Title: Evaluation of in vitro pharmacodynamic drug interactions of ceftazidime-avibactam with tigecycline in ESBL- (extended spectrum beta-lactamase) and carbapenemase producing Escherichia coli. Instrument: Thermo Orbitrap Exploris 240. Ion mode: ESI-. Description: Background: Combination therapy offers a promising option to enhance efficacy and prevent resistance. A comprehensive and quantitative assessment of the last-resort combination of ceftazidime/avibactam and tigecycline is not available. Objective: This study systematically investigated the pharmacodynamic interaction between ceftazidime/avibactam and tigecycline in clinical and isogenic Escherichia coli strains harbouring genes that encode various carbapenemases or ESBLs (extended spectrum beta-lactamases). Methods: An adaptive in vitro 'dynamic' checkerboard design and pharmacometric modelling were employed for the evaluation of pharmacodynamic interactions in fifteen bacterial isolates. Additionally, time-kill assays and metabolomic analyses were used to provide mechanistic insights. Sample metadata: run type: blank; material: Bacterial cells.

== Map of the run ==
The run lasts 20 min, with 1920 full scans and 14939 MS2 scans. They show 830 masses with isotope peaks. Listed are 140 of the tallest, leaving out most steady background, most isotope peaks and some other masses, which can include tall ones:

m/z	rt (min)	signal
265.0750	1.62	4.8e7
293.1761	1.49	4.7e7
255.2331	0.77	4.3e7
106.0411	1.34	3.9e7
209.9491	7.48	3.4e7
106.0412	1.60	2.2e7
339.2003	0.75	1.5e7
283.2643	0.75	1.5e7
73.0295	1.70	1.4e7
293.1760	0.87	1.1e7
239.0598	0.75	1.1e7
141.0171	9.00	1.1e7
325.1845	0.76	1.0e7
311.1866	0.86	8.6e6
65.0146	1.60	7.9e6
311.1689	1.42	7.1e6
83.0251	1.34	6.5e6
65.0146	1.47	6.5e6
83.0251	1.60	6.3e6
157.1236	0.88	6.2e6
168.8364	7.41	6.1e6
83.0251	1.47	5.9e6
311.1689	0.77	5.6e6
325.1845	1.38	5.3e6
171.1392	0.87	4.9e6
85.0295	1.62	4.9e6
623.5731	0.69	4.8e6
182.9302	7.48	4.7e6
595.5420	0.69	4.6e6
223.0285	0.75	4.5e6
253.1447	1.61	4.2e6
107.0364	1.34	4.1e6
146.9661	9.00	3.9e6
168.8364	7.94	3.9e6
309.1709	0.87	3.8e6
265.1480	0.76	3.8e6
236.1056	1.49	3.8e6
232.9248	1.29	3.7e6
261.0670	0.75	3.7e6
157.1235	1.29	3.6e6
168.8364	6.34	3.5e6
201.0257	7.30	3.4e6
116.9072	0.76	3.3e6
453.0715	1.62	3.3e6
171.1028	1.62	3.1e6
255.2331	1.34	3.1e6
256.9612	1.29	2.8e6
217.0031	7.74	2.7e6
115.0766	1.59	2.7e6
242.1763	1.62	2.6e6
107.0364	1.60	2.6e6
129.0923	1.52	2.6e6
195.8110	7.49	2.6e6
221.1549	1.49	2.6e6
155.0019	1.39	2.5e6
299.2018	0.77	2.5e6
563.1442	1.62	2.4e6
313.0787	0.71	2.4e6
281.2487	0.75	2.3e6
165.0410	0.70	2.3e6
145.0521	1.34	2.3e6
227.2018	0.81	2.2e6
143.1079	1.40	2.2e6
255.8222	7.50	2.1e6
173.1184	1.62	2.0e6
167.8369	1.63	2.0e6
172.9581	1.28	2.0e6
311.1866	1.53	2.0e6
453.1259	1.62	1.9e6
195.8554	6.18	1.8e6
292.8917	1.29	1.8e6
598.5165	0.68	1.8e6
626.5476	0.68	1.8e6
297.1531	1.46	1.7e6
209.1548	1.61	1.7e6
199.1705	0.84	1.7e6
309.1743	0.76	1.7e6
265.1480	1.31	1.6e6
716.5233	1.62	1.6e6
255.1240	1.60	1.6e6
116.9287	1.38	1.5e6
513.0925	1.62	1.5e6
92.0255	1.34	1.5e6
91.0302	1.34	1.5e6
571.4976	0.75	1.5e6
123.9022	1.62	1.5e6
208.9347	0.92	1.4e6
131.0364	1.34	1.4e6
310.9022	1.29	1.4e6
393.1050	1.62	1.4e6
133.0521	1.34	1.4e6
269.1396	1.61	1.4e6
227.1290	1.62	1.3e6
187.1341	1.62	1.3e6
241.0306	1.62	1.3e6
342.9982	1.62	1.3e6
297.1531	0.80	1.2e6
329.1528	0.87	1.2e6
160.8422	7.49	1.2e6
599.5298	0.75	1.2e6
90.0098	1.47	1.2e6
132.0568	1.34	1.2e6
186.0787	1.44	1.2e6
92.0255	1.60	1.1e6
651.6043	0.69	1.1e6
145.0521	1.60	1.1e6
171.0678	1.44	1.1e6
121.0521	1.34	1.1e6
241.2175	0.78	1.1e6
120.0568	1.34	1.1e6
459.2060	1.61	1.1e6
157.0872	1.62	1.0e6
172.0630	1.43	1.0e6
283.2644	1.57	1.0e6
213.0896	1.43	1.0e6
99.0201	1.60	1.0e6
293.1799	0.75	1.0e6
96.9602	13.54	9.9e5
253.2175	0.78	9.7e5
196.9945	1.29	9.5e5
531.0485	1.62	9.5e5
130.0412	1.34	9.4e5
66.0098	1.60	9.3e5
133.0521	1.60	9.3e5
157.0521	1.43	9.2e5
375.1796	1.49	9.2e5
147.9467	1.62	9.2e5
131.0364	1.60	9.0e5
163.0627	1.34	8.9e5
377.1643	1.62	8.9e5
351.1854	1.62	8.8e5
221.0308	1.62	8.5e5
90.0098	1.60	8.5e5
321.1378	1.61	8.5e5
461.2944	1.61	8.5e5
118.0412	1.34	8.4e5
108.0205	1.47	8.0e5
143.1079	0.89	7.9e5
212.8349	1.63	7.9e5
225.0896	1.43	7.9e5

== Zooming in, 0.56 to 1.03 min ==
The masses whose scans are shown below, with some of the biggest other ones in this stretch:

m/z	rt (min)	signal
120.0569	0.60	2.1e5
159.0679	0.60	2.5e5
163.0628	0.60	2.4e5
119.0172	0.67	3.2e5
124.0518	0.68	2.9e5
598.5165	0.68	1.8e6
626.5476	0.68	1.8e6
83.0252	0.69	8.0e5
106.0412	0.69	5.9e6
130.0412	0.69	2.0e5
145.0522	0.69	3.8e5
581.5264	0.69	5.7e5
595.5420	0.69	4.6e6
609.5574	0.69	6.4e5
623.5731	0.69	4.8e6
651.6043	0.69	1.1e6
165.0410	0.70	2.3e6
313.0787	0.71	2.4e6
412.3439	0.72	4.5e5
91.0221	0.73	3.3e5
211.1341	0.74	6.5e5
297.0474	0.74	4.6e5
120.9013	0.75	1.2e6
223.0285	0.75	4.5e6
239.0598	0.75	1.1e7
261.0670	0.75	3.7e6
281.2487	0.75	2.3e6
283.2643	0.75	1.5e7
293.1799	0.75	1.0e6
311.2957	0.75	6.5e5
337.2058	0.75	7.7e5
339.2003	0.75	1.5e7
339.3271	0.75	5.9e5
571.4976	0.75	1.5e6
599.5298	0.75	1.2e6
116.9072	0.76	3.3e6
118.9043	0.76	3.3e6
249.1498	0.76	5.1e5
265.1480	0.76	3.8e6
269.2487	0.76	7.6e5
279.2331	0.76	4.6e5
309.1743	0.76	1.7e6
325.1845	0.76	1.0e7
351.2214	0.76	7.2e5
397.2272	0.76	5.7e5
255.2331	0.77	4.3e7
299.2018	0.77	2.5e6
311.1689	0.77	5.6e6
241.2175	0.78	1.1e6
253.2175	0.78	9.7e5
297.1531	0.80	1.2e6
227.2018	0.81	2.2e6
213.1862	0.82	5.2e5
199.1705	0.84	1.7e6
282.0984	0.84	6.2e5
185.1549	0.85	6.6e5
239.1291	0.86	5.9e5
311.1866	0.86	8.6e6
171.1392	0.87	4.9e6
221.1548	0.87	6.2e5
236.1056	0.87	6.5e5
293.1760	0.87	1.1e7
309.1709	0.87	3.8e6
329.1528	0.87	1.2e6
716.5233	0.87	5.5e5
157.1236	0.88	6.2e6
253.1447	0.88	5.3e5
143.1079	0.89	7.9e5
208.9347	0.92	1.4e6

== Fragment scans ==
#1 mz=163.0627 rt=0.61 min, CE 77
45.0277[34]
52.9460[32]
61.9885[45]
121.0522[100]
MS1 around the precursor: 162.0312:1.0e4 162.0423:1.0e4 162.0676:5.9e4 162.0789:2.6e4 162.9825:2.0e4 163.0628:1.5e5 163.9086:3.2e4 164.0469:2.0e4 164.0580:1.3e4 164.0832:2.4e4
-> Ion formula probably C7H7N4O-. This scan alone may not settle the call. Much of the strong signal is not assigned to this ion.

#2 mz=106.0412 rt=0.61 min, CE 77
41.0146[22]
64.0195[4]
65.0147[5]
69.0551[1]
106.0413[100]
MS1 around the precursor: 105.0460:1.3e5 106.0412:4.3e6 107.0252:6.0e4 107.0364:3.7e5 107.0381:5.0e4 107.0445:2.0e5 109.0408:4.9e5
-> Ion C5H4N3-, likely [M-H]- of C5H5N3; structure open. Confidence 0.90.
Fragment ions:
64.0195 C4H2N-
65.0147 C3HN2-
106.0413 C5H4N3- precursor
Ranked candidates for C5H5N3 [M-H]-:
5-ethynyl-1H-imidazol-2-amine, C#Cc1cnc(N)[nH]1 0.11
CC(CC#N)=NC#N (in silico) 0.04
something else 0.85

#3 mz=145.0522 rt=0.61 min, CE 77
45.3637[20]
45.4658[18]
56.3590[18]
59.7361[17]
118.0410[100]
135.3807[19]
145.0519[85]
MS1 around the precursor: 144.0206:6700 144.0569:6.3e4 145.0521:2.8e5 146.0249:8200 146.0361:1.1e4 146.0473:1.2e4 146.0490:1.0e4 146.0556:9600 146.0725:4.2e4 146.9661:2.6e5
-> Ion C7H5N4-, likely [M-H]- of C7H6N4; structure open. This scan alone may not settle the call. Confidence 0.92.
Fragment ions:
118.0410 C6H4N3-
145.0519 C7H5N4- precursor

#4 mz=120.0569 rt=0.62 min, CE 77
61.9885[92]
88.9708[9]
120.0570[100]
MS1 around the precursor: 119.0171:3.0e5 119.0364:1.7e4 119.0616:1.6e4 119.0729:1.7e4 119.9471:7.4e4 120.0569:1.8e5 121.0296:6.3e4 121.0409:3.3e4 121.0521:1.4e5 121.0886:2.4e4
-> The ion is C6H6N3-. This scan alone may not settle the call.

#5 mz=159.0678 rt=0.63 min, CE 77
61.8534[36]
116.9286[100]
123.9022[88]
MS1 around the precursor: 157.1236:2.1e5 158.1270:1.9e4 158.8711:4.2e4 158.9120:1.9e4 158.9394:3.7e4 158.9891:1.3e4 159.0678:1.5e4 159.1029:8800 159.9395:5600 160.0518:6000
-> The ion is C8H7N4-. This scan alone may not settle the call. Much of the strong signal is not assigned to this ion. The spectrum may be mixed.

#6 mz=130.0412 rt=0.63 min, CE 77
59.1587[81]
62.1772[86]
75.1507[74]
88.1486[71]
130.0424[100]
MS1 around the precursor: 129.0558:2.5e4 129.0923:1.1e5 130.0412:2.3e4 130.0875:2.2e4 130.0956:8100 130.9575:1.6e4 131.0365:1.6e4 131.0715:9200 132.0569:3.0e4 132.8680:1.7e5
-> The ion is C7H4N3-. This scan alone may not settle the call. Much of the strong signal is not assigned to this ion. The spectrum may be mixed.

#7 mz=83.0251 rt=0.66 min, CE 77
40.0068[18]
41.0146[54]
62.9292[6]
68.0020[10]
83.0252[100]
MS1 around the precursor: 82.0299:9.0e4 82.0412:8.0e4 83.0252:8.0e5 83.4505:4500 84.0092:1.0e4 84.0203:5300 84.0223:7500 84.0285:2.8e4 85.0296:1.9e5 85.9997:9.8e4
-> Ion C3H3N2O-, likely [M-H]- of C3H4N2O; structure open. Confidence 0.99.
Fragment ions:
68.0020 C2N2O-•
83.0252 C3H3N2O- precursor
Ranked candidates for C3H4N2O [M-H]-:
N-cyanoacetamide, CC(=O)NC#N 0.43
something else 0.57

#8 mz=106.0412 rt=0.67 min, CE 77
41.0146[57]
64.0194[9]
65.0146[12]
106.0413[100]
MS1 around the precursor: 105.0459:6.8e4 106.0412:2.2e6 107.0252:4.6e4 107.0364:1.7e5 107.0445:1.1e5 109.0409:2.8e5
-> Ion C5H4N3-, likely [M-H]- of C5H5N3; structure open. Confidence 0.90.
Fragment ions:
64.0194 C4H2N-
65.0146 C3HN2-
106.0413 C5H4N3- precursor
Ranked candidates for C5H5N3 [M-H]-:
5-ethynyl-1H-imidazol-2-amine, C#Cc1cnc(N)[nH]1 0.11
CC(CC#N)=NC#N (in silico) 0.04
something else 0.85

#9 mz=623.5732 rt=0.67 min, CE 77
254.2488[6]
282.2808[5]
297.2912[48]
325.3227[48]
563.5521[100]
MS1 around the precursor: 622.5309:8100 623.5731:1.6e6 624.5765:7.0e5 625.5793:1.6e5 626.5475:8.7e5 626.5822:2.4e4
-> The ion is C38H75N2O4-. Confidence 0.99.
Fragment ions:
254.2488 C16H32NO-
282.2808 C18H36NO-
297.2912 C18H37N2O-
325.3227 C20H41N2O-
563.5521 C36H71N2O2-

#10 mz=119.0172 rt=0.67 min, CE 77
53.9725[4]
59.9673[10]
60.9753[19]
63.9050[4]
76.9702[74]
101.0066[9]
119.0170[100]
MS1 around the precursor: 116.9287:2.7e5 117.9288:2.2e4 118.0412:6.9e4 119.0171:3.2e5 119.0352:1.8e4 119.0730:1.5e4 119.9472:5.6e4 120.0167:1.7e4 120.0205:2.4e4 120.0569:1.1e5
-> Ion formula probably C4H7O2S-. Confidence 0.51. Likely class: Sulfonyls.
Fragment ions:
60.9753 CHOS-
76.9702 CHO2S-
101.0066 C4H5OS-
119.0170 C4H7O2S- precursor

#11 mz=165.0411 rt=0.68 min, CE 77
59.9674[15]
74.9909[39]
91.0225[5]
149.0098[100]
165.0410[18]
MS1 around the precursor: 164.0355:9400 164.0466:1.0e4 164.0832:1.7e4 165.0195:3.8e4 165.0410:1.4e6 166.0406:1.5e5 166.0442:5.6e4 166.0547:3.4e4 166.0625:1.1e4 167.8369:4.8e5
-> C6H13OS2- fits the precursor's mass; [M-H]- of C6H14OS2. Structure not assigned.
Fragment ions:
74.9909 C2H3OS-
91.0225 C3H7OS-
149.0098 C5H9OS2-
165.0410 C6H13OS2- precursor

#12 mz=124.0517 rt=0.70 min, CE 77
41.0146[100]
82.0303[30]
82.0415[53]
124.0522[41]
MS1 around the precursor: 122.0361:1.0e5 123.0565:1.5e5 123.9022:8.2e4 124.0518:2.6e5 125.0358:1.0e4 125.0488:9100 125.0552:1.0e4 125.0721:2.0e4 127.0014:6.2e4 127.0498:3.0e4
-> The ion is C5H6N3O-. Confidence 1.00.
Fragment ions:
82.0303 C4H4NO-
82.0415 C3H4N3-
124.0522 C5H6N3O- precursor

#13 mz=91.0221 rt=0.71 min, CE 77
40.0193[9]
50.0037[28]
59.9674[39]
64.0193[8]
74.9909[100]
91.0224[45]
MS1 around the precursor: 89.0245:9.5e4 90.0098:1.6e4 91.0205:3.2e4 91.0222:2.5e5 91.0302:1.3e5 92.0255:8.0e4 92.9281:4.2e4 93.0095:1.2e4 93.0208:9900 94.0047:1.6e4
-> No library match. No confident formula.

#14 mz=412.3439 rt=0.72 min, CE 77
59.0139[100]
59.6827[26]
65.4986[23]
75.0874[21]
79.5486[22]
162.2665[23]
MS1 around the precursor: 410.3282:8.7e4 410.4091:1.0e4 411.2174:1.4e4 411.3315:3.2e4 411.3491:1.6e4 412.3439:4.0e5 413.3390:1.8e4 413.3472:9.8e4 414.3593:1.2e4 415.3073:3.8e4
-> Ion formula probably C24H46NO4-. This scan alone may not settle the call. Much of the strong signal is not assigned to this ion.

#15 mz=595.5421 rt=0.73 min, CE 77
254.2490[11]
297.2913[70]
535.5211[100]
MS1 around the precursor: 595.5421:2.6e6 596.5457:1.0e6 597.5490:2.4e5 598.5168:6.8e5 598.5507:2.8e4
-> Tentatively N-[2-(hexadecanoylamino)ethyl]hexadecanamide, CCCCCCCCCCCCCCCC(=O)NCCNC(=O)CCCCCCCCCCCCCCC or a related isomer (C34H68N2O2, [M+CH3COO]-). Confidence 0.50. Likely class: Fatty Acyls.
Fragment ions:
254.2490 C16H32NO-
297.2913 C18H37N2O-
535.5211 C34H67N2O2-

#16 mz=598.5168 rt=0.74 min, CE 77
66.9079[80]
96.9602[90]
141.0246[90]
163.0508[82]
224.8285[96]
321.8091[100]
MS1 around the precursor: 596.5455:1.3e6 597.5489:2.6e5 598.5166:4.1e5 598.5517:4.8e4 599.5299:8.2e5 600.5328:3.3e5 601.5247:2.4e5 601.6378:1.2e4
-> Comes out with scan 15, and together they fit one molecule, C34H68N2O2, as [M+CH3COO]- there and [M+NO3]- here. Going by this scan only: Likely inorganic or metal-containing ion. Confidence 0.65.

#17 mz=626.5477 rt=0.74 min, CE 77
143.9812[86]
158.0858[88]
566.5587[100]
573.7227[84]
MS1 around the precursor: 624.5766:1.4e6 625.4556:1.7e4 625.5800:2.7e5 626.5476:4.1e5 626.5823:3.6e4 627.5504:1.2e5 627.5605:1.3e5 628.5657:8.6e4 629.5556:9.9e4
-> Appears at about the same time as scan 9, and the two masses fit one molecule, C36H72N2O2, as [M+CH3COO]- there and [M+NO3]- here. Without that clue: Likely inorganic or metal-containing ion. Confidence 0.65.

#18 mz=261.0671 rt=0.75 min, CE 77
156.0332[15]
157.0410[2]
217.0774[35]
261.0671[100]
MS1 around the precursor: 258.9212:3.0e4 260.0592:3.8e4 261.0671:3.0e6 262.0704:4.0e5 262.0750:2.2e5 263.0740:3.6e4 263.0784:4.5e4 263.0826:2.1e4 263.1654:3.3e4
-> Ion formula probably C16H9N2O2-. This scan alone may not settle the call. Confidence 0.69.
Fragment ions:
157.0410 C9H5N2O-
217.0774 C15H9N2-
261.0671 C16H9N2O2- precursor
Ranked candidates for C16H10N2O2 [M-H]-:
5H-indolo[3,2-b]quinoline-11-carboxylic acid, O=C(O)c1c2nc3ccccc3c-2[nH]c2ccccc12 0.12
something else 0.88

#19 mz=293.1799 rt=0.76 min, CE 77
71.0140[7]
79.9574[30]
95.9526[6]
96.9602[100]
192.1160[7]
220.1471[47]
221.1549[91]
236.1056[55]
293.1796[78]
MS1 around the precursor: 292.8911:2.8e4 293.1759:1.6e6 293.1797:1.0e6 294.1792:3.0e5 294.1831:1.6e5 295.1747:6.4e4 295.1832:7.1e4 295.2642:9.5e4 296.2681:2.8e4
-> Myristyl sulfate, C14H30O4S, [M-H]-, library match (level 2). SMILES C(CCCCCCCCCCC)CCOS(=O)(=O)O Chain isomers are possible. Compound class: Organic acids and derivatives > Organic sulfuric acids and derivatives.
Fragment ions:
71.0140 C3H3O2-
96.9602 HO4S-
221.1549 C14H21O2-
293.1796 C14H29O4S- precursor

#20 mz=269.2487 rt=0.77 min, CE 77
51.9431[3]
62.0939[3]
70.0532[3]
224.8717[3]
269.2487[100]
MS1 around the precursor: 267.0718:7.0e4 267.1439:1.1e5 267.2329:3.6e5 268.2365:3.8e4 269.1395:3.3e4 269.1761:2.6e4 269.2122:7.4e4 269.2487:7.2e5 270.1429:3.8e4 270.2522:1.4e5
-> The ion is C17H33O2-. This scan alone may not settle the call.

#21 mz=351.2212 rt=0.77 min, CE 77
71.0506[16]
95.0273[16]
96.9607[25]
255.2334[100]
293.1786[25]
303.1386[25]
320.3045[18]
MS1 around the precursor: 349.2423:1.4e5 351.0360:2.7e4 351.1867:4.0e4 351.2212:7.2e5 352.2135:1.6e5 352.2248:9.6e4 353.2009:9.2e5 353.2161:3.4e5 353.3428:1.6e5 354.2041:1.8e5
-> Ion formula probably C17H35O5S-. Another ion of the same compound would help confirm this. Confidence 0.63.
Fragment ions:
71.0506 C4H7O-
96.9607 HO4S-
255.2334 C16H31O2-
293.1786 C14H29O4S-

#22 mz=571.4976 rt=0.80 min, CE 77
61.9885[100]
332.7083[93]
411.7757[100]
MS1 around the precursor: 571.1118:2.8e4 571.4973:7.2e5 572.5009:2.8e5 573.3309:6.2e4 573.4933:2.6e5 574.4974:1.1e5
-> Ion formula probably C34H68ClN2O2-. Another ion of the same compound would help confirm this. Much of the strong signal is not assigned to this ion.

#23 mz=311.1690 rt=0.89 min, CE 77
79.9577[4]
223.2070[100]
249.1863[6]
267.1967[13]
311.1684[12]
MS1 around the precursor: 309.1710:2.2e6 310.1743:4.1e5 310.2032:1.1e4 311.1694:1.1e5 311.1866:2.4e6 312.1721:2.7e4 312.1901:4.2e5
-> Ion C17H27O3S-, likely [M-H]- of C17H28O3S; structure open. This scan alone may not settle the call. Confidence 0.80. The spectrum may be mixed.
Fragment ions:
223.2070 C15H27O-
249.1863 C16H25O2-
267.1967 C16H27O3-
311.1684 C17H27O3S- precursor
Ranked candidates for C17H28O3S [M-H]-:
4-undecan-3-ylbenzenesulfonic acid, CCCCCCCCC(CC)c1ccc(S(=O)(=O)O)cc1 0.12
4-undecan-2-ylbenzenesulfonic acid, CCCCCCCCCC(C)c1ccc(S(=O)(=O)O)cc1 0.06
something else 0.82

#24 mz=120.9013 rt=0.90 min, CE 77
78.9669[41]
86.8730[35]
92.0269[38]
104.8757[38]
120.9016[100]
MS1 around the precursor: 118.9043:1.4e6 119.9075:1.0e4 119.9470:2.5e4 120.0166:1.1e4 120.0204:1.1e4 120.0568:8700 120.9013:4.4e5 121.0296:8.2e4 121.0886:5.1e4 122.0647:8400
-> Likely inorganic or metal-containing ion. Confidence 0.65.

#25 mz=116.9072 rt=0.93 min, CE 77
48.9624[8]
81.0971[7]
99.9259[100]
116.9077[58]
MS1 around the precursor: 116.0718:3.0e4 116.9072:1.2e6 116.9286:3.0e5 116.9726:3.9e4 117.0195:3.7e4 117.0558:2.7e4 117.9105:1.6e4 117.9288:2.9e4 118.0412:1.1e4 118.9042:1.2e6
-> The ion is CCl3-. This scan alone may not settle the call.

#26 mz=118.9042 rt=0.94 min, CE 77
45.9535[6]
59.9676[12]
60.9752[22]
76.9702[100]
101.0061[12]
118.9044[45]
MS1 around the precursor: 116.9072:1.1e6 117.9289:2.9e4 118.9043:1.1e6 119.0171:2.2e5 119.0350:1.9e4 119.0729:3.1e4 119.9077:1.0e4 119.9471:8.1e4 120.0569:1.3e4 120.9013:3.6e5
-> Likely inorganic or metal-containing ion. Confidence 0.80.

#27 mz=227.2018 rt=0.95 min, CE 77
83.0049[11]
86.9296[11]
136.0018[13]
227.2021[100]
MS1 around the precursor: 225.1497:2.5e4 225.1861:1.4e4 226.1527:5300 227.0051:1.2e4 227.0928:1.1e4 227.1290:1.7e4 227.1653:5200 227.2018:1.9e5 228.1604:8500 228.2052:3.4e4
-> Ion formula probably C14H27O2-. This scan alone may not settle the call.

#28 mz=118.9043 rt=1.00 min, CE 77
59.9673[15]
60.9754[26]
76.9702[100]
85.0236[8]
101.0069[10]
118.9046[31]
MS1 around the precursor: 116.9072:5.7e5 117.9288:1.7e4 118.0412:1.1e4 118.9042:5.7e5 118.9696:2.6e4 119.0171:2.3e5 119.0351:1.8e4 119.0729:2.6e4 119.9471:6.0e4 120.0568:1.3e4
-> Likely inorganic or metal-containing ion. Confidence 0.80.

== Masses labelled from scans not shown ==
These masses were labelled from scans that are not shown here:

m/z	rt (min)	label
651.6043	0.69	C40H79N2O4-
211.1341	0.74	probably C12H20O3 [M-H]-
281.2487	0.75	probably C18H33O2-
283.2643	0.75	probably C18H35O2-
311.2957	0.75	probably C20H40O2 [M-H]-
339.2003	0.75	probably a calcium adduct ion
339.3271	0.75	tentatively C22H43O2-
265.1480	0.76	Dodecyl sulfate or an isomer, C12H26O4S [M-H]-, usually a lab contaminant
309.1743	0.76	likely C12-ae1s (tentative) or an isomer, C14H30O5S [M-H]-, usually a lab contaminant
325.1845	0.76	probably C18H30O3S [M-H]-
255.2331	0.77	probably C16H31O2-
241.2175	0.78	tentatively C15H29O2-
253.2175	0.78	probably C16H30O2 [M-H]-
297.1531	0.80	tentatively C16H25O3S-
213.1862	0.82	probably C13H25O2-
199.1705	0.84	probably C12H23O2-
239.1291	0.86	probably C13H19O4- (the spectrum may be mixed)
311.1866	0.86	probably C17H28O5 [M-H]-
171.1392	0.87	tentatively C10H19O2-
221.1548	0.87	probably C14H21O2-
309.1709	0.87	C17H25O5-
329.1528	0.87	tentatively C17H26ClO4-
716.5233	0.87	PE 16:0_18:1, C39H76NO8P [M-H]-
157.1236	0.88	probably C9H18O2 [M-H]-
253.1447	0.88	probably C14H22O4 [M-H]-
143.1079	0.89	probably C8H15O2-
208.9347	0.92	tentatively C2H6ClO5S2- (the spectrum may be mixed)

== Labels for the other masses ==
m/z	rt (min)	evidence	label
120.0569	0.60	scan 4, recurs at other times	probably C6H6N3- (perhaps background, or a peak's tail)
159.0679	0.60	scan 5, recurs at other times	probably C8H7N4- (the spectrum may be mixed) (perhaps background, or a peak's tail)
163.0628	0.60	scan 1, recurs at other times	tentatively C7H7N4O- (the spectrum may be mixed) (perhaps background, or a peak's tail)
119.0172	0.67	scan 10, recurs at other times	tentatively C4H7O2S- (perhaps background, or a peak's tail)
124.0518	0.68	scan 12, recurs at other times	C5H6N3O- (perhaps background, or a peak's tail)
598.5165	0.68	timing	probably [M+NO3]- of the molecule that gives 595.5420 (tentatively N-[2-(hexadecanoylamino)ethyl]hexadecanamide or an isomer), usually a lab contaminant
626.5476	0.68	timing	probably [M+NO3]- of the molecule that gives 623.5731 (C36H72N2O2)
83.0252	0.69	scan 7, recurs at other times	probably C3H4N2O [M-H]- (perhaps background, or a peak's tail)
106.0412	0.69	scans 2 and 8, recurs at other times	probably C5H5N3 [M-H]- (perhaps background, or a peak's tail)
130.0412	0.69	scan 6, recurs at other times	probably C7H4N3- (the spectrum may be mixed) (perhaps background, or a peak's tail)
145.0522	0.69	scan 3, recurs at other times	probably C7H6N4 [M-H]- (perhaps background, or a peak's tail)
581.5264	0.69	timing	probably [M+HCOO]- of the molecule that gives 595.5420 (tentatively N-[2-(hexadecanoylamino)ethyl]hexadecanamide or an isomer), usually a lab contaminant
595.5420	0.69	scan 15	tentatively N-[2-(hexadecanoylamino)ethyl]hexadecanamide or an isomer, C34H68N2O2 [M+CH3COO]-, usually a lab contaminant
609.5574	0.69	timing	probably [M+HCOO]- of the molecule that gives 623.5731 (C36H72N2O2)
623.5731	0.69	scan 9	C38H75N2O4-, which with 609.5574 and 626.5476 fits [M+CH3COO]- of C36H72N2O2
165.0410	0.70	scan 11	probably C6H14OS2 [M-H]-
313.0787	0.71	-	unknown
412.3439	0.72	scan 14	tentatively C24H46NO4- (the spectrum may be mixed)
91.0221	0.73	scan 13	unknown
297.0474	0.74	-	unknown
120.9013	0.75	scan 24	probably an inorganic or metal-containing ion
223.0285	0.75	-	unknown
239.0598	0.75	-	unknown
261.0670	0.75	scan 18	tentatively C16H9N2O2-
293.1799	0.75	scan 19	putatively Myristyl sulfate or an isomer, C14H30O4S [M-H]-, usually a lab contaminant
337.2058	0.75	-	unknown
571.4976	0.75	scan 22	tentatively C34H68ClN2O2- (the spectrum may be mixed)
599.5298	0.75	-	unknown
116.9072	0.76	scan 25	probably CCl3-
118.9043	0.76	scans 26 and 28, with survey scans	probably an isotope peak of 116.9072
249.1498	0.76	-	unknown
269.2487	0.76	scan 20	probably C17H33O2-
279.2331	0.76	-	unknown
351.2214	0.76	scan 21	tentatively C17H35O5S-
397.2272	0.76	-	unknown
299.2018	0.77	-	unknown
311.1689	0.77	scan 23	probably C17H28O3S [M-H]- (the spectrum may be mixed)
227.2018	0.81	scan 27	tentatively C14H27O2-
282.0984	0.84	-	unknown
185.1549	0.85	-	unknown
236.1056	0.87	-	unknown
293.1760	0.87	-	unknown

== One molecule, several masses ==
- At 0.69 min, 3 masses probably come from one molecule, tentatively N-[2-(hexadecanoylamino)ethyl]hexadecanamide or an isomer (C34H68N2O2), usually a lab contaminant: 595.5420 [M+CH3COO]-, 581.5264 [M+HCOO]- and 598.5165 [M+NO3]-.
- At 0.69 min, 3 masses probably come from one molecule, C36H72N2O2: 623.5731 [M+CH3COO]-, 609.5574 [M+HCOO]- and 626.5476 [M+NO3]-.